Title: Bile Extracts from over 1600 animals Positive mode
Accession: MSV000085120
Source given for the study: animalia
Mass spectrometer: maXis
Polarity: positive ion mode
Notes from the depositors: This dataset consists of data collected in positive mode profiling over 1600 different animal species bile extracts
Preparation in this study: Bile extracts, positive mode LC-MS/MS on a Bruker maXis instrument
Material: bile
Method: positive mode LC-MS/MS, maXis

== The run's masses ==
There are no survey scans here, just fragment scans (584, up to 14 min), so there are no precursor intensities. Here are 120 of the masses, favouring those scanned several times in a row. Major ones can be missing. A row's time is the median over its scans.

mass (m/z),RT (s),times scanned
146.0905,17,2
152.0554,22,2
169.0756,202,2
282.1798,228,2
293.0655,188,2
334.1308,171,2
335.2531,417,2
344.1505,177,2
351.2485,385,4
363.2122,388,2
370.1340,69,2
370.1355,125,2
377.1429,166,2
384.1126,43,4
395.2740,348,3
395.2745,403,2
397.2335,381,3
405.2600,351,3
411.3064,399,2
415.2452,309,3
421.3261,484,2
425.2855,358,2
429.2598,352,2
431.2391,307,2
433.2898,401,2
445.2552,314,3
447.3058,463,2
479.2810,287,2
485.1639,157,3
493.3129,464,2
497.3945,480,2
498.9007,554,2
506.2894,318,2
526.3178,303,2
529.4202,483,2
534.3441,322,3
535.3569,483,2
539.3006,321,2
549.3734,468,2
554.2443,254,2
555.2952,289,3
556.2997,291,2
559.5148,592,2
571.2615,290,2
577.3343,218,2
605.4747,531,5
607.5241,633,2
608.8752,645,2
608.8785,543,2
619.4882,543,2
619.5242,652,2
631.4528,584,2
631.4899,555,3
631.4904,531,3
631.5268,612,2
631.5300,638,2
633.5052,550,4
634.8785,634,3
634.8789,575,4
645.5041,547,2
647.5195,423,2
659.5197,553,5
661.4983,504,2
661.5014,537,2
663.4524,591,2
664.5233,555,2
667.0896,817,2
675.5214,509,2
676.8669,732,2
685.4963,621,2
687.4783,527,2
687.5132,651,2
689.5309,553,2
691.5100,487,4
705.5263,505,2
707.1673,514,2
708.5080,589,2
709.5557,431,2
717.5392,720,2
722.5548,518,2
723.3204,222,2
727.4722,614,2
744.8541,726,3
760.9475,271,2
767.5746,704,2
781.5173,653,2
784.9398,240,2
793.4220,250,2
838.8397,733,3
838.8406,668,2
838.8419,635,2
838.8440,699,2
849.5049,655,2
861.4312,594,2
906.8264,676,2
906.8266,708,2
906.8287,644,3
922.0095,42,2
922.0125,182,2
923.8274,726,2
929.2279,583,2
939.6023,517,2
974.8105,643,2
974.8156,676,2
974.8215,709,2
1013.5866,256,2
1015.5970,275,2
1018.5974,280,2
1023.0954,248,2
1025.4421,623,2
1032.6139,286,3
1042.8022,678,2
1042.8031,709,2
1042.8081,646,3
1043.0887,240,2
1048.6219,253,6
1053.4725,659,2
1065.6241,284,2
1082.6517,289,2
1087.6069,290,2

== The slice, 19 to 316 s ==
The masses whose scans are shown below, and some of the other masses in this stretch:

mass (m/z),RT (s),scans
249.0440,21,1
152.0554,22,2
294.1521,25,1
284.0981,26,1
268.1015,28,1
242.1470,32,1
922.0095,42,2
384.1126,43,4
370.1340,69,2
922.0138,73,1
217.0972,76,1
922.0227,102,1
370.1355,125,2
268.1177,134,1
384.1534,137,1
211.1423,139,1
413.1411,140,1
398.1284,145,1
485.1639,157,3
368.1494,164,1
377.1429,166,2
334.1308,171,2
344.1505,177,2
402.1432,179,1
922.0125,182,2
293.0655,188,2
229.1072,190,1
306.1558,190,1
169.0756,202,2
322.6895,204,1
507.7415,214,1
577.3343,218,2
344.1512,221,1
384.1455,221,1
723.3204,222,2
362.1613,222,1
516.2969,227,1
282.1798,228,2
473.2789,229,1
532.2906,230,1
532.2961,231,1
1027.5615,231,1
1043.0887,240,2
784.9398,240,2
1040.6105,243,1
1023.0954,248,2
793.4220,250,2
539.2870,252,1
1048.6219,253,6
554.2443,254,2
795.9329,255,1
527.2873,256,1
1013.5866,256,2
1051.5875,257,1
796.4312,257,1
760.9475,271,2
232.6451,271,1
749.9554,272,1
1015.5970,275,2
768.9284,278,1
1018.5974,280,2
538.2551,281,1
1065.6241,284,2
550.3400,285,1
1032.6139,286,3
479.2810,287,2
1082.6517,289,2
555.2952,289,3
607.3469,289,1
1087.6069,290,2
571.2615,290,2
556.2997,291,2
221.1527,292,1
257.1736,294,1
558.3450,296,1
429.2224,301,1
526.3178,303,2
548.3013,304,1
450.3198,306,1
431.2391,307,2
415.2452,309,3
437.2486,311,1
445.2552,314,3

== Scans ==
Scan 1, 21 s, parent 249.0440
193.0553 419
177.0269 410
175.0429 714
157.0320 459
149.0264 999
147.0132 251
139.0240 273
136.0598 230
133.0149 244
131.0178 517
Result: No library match. No formula scored well. Losses from the precursor: C2H2O3 to 175.0429.

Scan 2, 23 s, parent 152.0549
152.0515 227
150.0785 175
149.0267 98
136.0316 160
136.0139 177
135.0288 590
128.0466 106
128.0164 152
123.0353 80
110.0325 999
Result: Composition C5H6N5O+; not identified further. This scan alone may not settle the call. Much of the strong signal is not assigned to this ion.

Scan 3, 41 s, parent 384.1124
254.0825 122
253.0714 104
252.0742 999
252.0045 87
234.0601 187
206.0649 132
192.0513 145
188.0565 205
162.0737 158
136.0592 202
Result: [M+H]+ of C14H17N5O8, probably S-N6-succinyladenosine, O=C(O)CC(Nc1ncnc2c1ncn2C1OC(CO)C(O)C1O)C(=O)O.
Candidates for C14H17N5O8 [M+H]+, with the chance of each: S-N6-succinyladenosine, O=C(O)CC(Nc1ncnc2c1ncn2C1OC(CO)C(O)C1O)C(=O)O: 0.78; not listed: 0.22
Peak assignments: 136.0592 = C4H10NO4+

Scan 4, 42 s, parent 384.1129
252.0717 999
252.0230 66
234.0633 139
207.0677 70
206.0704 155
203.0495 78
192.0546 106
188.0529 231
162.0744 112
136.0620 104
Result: [M+H]+ of C14H17N5O8, probably S-N6-succinyladenosine, O=C(O)CC(Nc1ncnc2c1ncn2C1OC(CO)C(O)C1O)C(=O)O.
Candidates for C14H17N5O8 [M+H]+, with the chance of each: S-N6-succinyladenosine, O=C(O)CC(Nc1ncnc2c1ncn2C1OC(CO)C(O)C1O)C(=O)O: 0.78; not listed: 0.22
Peak assignments: 252.0717 = C9H10N5O4+; 206.0704 = C13H8N3+; 203.0495 = C3H11N2O8+; 136.0620 = C5H6N5+ protonated adenine

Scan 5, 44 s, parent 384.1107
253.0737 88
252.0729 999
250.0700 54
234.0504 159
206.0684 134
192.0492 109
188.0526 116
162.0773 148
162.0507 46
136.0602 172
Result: Tentatively S-N6-succinyladenosine, O=C(O)CC(Nc1ncnc2c1ncn2C1OC(CO)C(O)C1O)C(=O)O (C14H17N5O8, [M+H]+).
Candidates for C14H17N5O8 [M+H]+, with the chance of each: S-N6-succinyladenosine, O=C(O)CC(Nc1ncnc2c1ncn2C1OC(CO)C(O)C1O)C(=O)O: 0.64; not listed: 0.36
Peak assignments: 252.0729 = C9H10N5O4+; 234.0504 = C10H8N3O4+; 192.0492 = C6H10NO6+; 162.0507 = C4H8N3O4+

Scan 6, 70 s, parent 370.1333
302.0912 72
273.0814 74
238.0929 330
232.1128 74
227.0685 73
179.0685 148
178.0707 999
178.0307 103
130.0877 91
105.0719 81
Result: C14H20N5O7+; most likely C14H19N5O7 as [M+H]+. No structure assigned. This scan alone may not settle the call.
Candidates for C14H19N5O7 [M+H]+, with the chance of each: N2-(1-Methoxycarbonylethyl)guanosine, COC(=O)C(C)Nc1nc2c(ncn2C2OC(CO)C(O)C2O)c(=O)[nH]1: 0.13; not listed: 0.87
Peak assignments: 273.0814 = C9H13N4O6+ (loss of C5H7NO); 238.0929 = C9H12N5O3+; 130.0877 = C6H12NO2+

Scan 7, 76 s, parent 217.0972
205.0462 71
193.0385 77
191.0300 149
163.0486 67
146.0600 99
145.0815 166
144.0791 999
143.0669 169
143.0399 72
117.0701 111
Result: C12H13N2O2+; most likely C12H12N2O2 as [M+H]+. No structure assigned.
Peak assignments: 163.0486 = C8H7N2O2+ (loss of C4H6); 146.0600 = C9H8NO+ (loss of C3H5NO); 144.0791 = C10H10N+ (loss of C2H3NO2); 117.0701 = C9H9+

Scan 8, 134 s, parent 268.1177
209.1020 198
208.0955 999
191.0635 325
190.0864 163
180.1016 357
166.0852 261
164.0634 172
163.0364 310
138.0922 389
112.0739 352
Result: C13H18NO5+; most likely C13H17NO5 as [M+H]+. No structure assigned.
Peak assignments: 208.0955 = C11H14NO3+ (loss of C2H4O2); 190.0864 = C11H12NO2+ (loss of C2H6O3); 180.1016 = C10H14NO2+ (loss of C3H4O3); 166.0852 = C9H12NO2+; 138.0922 = C8H12NO+; 112.0739 = C6H10NO+

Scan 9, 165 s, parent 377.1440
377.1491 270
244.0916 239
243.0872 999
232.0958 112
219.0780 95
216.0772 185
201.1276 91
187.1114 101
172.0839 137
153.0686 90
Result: Tentatively Riboflavin, Cc1cc2nc3c(=O)[nH]c(=O)nc-3n(CC(O)C(O)C(O)CO)c2cc1C (C17H20N4O6, [M+H]+).
Candidates for C17H20N4O6 [M+H]+, with the chance of each: Riboflavin, Cc1cc2nc3c(=O)[nH]c(=O)nc-3n(CC(O)C(O)C(O)CO)c2cc1C: 0.58; Cc1ccc2c(nc3c(=O)[nH]c(=O)nc-3n2CC(O)C(O)C(O)CO)c1C: 0.11; not listed: 0.31
Peak assignments: 377.1491 = C17H21N4O6+ (precursor); 232.0958 = C13H14NO3+; 216.0772 = C11H10N3O2+; 201.1276 = C14H17O+; 187.1114 = C13H15O+; 153.0686 = C12H9+

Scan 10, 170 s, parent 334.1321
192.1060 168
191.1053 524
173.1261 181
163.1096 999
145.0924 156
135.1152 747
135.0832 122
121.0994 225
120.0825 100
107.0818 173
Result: Best ion formula, uncertain: C14H24NO6S+. This scan alone may not settle the call.
Peak assignments: 191.1053 = C12H15O2+; 135.1152 = C10H15+; 135.0832 = C6H15OS+; 121.0994 = C9H13+; 120.0825 = C5H14NS+

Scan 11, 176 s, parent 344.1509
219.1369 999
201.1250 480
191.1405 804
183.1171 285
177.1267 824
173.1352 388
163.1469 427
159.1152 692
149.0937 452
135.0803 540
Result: Best ion formula, uncertain: C16H26NO5S+. This scan alone may not settle the call.
Peak assignments: 219.1369 = C14H19O2+; 201.1250 = C14H17O+; 183.1171 = C14H15+; 177.1267 = C12H17O+; 173.1352 = C10H21S+; 163.1469 = C12H19+; 159.1152 = C12H15+; 135.0803 = C9H11O+

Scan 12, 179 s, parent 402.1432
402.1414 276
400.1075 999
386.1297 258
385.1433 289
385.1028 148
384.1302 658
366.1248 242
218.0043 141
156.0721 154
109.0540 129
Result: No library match. No formula scored well. Losses from the precursor: 2 H2O to 366.1248.

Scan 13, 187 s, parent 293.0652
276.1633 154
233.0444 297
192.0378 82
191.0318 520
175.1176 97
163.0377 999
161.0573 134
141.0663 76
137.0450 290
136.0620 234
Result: Best ion formula, uncertain: C14H13O7+.
Peak assignments: 233.0444 = C12H9O5+ (loss of C2H4O2); 191.0318 = C10H7O4+; 163.0377 = C9H7O3+

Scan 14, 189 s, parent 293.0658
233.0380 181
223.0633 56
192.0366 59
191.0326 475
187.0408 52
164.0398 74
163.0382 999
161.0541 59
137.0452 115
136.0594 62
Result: Best ion formula, uncertain: C14H13O7+.
Peak assignments: 191.0326 = C10H7O4+; 163.0382 = C9H7O3+

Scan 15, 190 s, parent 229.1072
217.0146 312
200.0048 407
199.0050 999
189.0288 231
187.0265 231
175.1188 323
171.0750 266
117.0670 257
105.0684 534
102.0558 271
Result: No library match. No formula scored well.

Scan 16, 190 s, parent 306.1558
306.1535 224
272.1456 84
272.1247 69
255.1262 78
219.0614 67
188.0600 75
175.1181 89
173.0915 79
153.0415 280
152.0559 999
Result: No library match. No formula scored well.

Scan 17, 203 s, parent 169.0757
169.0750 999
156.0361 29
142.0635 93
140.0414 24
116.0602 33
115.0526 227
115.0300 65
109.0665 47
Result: Tentatively Norharman, c1ccc2c(c1)[nH]c1cnccc12 (C11H8N2, [M+H]+).
Candidates for C11H8N2 [M+H]+, with the chance of each: Norharman, c1ccc2c(c1)[nH]c1cnccc12: 0.51; 5-Carboline, c1ccc2c(c1)[nH]c1ccncc12: 0.04; not listed: 0.45
Peak assignments: 169.0750 = C11H9N2+ (precursor); 142.0635 = C10H8N+ (loss of HCN); 115.0526 = C9H7+ (loss of C2H2N2)

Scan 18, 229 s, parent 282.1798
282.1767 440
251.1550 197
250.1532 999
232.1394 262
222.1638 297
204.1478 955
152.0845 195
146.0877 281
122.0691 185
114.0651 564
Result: C14H24N3O3+; most likely C14H23N3O3 as [M+H]+. No structure assigned. This scan alone may not settle the call.
Peak assignments: 250.1532 = C13H20N3O2+ (loss of CH4O); 204.1478 = C12H18N3+ (loss of C2H6O3); 114.0651 = C4H8N3O+

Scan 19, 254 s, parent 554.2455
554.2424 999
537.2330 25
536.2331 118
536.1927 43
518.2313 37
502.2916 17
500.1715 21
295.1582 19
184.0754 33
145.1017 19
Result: Best ion formula, uncertain: C29H36N3O8+. This scan alone may not settle the call.
Peak assignments: 554.2424 = C29H36N3O8+ (precursor); 536.2331 = C29H34N3O7+ (loss of H2O); 518.2313 = C29H32N3O6+ (loss of 2 H2O); 184.0754 = C12H10NO+; 145.1017 = C11H13+

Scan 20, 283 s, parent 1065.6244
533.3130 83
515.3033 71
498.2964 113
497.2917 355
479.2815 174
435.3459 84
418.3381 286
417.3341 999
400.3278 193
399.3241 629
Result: Composition C54H97O16S2+; not identified further.
Candidates for C27H48O8S [2M+H]+, with the chance of each: 5b-Cyprinol sulfate, CC(CCCC(CO)COS(=O)(=O)O)C1CCC2C3C(O)CC4CC(O)CCC4(C)C3CC(O)C12C: 0.24; CC(CCCC(CO)COS(=O)(=O)O)C1CCC2C3C(O)CC4CC(O)CCC4(C)C3C(O)CC12C: 0.07; CC(CCCC(C)(O)COS(=O)(=O)O)C1CCC2C3C(O)CC4CC(O)CCC4(C)C3CC(O)C12C: 0.03; not listed: 0.66
Peak assignments: 417.3341 = C27H45O3+; 399.3241 = C27H43O2+

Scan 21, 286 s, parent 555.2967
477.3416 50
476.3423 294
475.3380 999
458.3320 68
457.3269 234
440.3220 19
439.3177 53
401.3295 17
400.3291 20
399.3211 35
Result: Composition C27H48NaO8S+; not identified further.
Peak assignments: 475.3380 = C27H48NaO5+ (loss of SO3); 457.3269 = C27H46NaO4+ (loss of H2O4S); 439.3177 = C24H48NaO3S+

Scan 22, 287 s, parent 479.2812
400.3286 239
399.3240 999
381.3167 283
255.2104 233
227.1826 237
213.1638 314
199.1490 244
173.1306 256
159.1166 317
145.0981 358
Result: Best ion formula, uncertain: C27H43O5S+.
Peak assignments: 399.3240 = C27H43O2+ (loss of SO3); 381.3167 = C27H41O+ (loss of H2O4S); 255.2104 = C19H27+; 227.1826 = C14H27S+; 213.1638 = C16H21+; 199.1490 = C15H19+; 173.1306 = C13H17+; 159.1166 = C12H15+

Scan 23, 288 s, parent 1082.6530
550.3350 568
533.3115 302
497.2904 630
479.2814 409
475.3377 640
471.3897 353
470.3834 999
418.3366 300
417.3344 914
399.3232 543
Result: Composition C54H100NO16S2+; not identified further. Another ion of the same compound would help confirm this.
Peak assignments: 417.3344 = C27H45O3+; 399.3232 = C27H43O2+

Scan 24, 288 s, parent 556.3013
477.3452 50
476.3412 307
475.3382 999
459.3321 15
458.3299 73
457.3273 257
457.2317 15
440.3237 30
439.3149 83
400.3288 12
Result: Tentatively CC(CCCC(C)(O)COS(=O)(=O)O)C1CCC2C3C(O)CC4CC(O)CCC4(C)C3CC(O)C12C or a related isomer (C27H48O8S, [M+Na]+). The selected precursor is its M+1 isotope peak.

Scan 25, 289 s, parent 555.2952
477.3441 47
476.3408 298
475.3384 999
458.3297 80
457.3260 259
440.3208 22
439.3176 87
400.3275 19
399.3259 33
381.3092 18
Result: Composition C27H48NaO8S+; not identified further.
Peak assignments: 475.3384 = C27H48NaO5+ (loss of SO3); 457.3260 = C27H46NaO4+ (loss of H2O4S); 439.3176 = C24H48NaO3S+

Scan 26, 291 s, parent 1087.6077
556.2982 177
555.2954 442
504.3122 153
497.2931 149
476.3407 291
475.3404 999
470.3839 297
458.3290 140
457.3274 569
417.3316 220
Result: Composition C54H96NaO16S2+; not identified further.

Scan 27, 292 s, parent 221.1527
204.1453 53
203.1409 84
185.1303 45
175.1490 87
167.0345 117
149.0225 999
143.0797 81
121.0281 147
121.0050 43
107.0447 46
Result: Best ion formula, uncertain: C14H21O2+. Much of the strong signal is not assigned to this ion.

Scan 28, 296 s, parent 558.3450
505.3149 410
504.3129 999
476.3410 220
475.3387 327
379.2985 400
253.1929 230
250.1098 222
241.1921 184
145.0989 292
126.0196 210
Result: Tentatively CC(CCCC(C)C1CCC2C3C(O)CC4CC(O)CCC4(C)C3CC(O)C12C)C(=O)NCCS(=O)(=O)O or a related isomer (C29H51NO7S, [M+H]+).
Candidates for C29H51NO7S [M+H]+, with the chance of each: CC(CCCC(C)C1CCC2C3C(O)CC4CC(O)CCC4(C)C3CC(O)C12C)C(=O)NCCS(=O)(=O)O: 0.39; not listed: 0.61
Peak assignments: 504.3129 = C29H46NO4S+ (loss of 3 H2O); 475.3387 = C29H47O5+; 253.1929 = C19H25+; 250.1098 = C10H20NO4S+; 126.0196 = C5H4NO3+

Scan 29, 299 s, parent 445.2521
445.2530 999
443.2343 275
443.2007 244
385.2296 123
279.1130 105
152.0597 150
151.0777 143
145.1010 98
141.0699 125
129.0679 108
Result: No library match. No formula scored well. Losses from the precursor: C2H4O2 to 385.2296. Fragments with one fitting formula: 141.0699 C11H9+.

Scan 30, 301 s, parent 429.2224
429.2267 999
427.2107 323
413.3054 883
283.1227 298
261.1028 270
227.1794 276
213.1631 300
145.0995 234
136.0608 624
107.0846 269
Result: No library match. No formula scored well.

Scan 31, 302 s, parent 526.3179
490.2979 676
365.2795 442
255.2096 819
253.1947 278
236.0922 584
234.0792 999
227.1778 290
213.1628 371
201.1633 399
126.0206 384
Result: Composition C28H48NO6S+; not identified further. Class: Steroids and steroid derivatives.
Peak assignments: 490.2979 = C28H44NO4S+ (loss of 2 H2O); 365.2795 = C26H37O+; 255.2096 = C19H27+; 253.1947 = C19H25+; 236.0922 = C12H14NO4+; 234.0792 = C9H16NO4S+; 227.1778 = C17H23+; 213.1628 = C16H21+; 201.1633 = C15H21+; 126.0206 = C2H8NO3S+

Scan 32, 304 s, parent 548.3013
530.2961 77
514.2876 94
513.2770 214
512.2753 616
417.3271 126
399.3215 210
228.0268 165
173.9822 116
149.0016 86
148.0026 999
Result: C28H47NNaO6S+; most likely C28H47NO6S as [M+Na]+. No structure assigned. Class: Steroids and steroid derivatives.
Candidates for C28H47NO6S [M+Na]+, with the chance of each: CC(CCC=CC(=O)NCCS(=O)(=O)O)C1CCC2C3C(O)CC4CC(O)CCC4(C)C3CCC12C: 0.40; CC(C=CC(C)C1CCC2C3C(O)CC4CC(O)CCC4(C)C3CCC12C)C(=O)NCCS(=O)(=O)O (in silico): 0.06; CCC1C(O)C2C3CCC(C(C)=CCC(=O)NCCS(=O)(=O)O)C3(C)CCC2C2(C)CCC(O)CC12 (in silico): 0.03; not listed: 0.51
Peak assignments: 173.9822 = C3H5NNaO4S+; 149.0016 = C6H6NaOS+

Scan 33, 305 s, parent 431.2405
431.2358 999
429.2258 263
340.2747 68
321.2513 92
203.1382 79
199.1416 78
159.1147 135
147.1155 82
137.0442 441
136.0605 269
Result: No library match. No formula scored well.

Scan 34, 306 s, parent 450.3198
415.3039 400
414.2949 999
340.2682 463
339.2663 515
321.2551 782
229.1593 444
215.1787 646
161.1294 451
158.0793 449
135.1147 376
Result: Composition C26H44NO5+; not identified further. Class: Steroids and steroid derivatives.
Peak assignments: 339.2663 = C24H35O+; 321.2551 = C24H33+; 229.1593 = C16H21O+; 215.1787 = C16H23+; 158.0793 = C7H12NO3+

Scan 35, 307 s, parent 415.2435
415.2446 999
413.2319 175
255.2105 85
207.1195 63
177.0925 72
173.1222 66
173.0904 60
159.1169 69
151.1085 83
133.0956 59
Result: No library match. No formula scored well. Fragments with one fitting formula: 159.1169 C12H15+, 133.0956 C5H13N2O2+.

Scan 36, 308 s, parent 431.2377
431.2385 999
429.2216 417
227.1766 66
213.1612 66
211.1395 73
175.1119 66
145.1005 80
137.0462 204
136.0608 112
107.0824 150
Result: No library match. No formula scored well.

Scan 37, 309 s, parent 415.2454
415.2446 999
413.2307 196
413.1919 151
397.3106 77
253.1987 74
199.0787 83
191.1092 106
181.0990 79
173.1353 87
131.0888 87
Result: Best ion formula, uncertain: C23H36NaO5+. Another ion of the same compound would help confirm this.

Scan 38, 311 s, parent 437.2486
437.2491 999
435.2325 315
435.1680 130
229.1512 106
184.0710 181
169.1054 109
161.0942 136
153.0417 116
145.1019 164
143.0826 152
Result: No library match. No formula scored well.

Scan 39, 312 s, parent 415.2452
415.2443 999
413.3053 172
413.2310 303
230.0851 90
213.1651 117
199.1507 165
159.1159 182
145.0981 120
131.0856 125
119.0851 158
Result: Best ion formula, uncertain: C23H36NaO5+. Another ion of the same compound would help confirm this.
Peak assignments: 415.2443 = C23H36NaO5+ (precursor); 213.1651 = C16H21+; 159.1159 = C12H15+; 131.0856 = C10H11+; 119.0851 = C9H11+

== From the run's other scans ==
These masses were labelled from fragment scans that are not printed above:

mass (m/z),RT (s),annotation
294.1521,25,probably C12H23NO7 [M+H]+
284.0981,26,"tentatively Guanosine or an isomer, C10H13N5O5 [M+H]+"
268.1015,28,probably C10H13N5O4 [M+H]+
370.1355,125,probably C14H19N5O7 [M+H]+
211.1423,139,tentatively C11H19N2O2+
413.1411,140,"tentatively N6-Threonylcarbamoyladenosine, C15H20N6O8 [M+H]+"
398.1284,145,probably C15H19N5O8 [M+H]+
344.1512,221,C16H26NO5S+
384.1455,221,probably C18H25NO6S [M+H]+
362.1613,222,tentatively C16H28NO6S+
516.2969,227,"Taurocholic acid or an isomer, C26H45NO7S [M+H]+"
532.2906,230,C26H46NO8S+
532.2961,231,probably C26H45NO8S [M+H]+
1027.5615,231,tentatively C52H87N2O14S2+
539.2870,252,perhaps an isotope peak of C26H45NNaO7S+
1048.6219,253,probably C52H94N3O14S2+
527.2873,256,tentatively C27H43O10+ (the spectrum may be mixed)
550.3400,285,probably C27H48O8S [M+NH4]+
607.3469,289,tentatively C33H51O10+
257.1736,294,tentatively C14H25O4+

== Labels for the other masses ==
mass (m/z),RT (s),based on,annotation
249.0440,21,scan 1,unassigned
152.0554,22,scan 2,probably C5H6N5O+ (the spectrum may be mixed)
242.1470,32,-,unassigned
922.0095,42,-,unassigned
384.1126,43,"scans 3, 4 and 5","likely S-N6-succinyladenosine, C14H17N5O8 [M+H]+"
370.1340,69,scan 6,probably C14H19N5O7 [M+H]+
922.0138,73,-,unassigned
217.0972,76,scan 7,probably C12H12N2O2 [M+H]+
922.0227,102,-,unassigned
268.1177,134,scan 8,probably C13H17NO5 [M+H]+
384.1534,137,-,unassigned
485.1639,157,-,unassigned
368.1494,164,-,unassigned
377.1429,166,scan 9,"tentatively Riboflavin, C17H20N4O6 [M+H]+"
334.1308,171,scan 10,tentatively C14H24NO6S+
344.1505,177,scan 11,tentatively C16H26NO5S+
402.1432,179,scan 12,unassigned
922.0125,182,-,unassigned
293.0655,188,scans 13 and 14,tentatively C14H13O7+
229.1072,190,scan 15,unassigned
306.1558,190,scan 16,unassigned
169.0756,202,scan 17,"tentatively Norharman, C11H8N2 [M+H]+"
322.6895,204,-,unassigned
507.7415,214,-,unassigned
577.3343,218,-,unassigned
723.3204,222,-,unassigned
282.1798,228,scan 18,probably C14H23N3O3 [M+H]+
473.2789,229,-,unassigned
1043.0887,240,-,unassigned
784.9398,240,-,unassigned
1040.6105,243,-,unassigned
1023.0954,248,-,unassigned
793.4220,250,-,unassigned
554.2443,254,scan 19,tentatively C29H36N3O8+
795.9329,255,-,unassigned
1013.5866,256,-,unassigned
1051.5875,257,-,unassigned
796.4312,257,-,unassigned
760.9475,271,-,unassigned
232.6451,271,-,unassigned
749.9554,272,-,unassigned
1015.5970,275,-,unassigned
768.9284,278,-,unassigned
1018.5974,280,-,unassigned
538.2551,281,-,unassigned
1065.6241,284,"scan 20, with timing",probably [2M+H]+ of the molecule that gives 550.3400 (C27H48O8S)
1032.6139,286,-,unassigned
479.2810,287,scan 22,tentatively C27H43O5S+
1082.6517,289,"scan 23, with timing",probably [2M+NH4]+ of the molecule that gives 550.3400 (C27H48O8S)
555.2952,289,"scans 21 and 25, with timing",probably [M+Na]+ of the molecule that gives 550.3400 (C27H48O8S)
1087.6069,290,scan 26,C54H96NaO16S2+
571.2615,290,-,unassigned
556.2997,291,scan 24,perhaps an isotope peak of C27H48NaO8S+
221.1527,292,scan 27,tentatively C14H21O2+ (the spectrum may be mixed)
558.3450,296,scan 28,"tentatively CC(CCCC(C)C1CCC2C3C(O)CC4CC(O)CCC4(C)C3CC(O)C12C)C(=O)NCCS(=O)(=O)O or an isomer, C29H51NO7S [M+H]+"
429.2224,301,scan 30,unassigned
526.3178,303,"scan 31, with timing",probably [M+H]+ of the molecule that gives 548.3013 (C28H47NO6S)
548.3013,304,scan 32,probably C28H47NO6S [M+Na]+
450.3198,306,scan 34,C26H44NO5+
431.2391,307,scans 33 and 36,unassigned
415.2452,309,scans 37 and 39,tentatively C23H36NaO5+
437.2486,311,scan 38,unassigned
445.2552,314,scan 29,unassigned

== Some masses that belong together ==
- At 285 s, 4 masses probably come from one molecule, C27H48O8S: 550.3400 [M+NH4]+, 555.2952 [M+Na]+, 1065.6241 [2M+H]+ and 1082.6517 [2M+NH4]+.
- At 304 s, 2 masses probably come from one molecule, C28H47NO6S: 548.3013 [M+Na]+ and 526.3178 [M+H]+.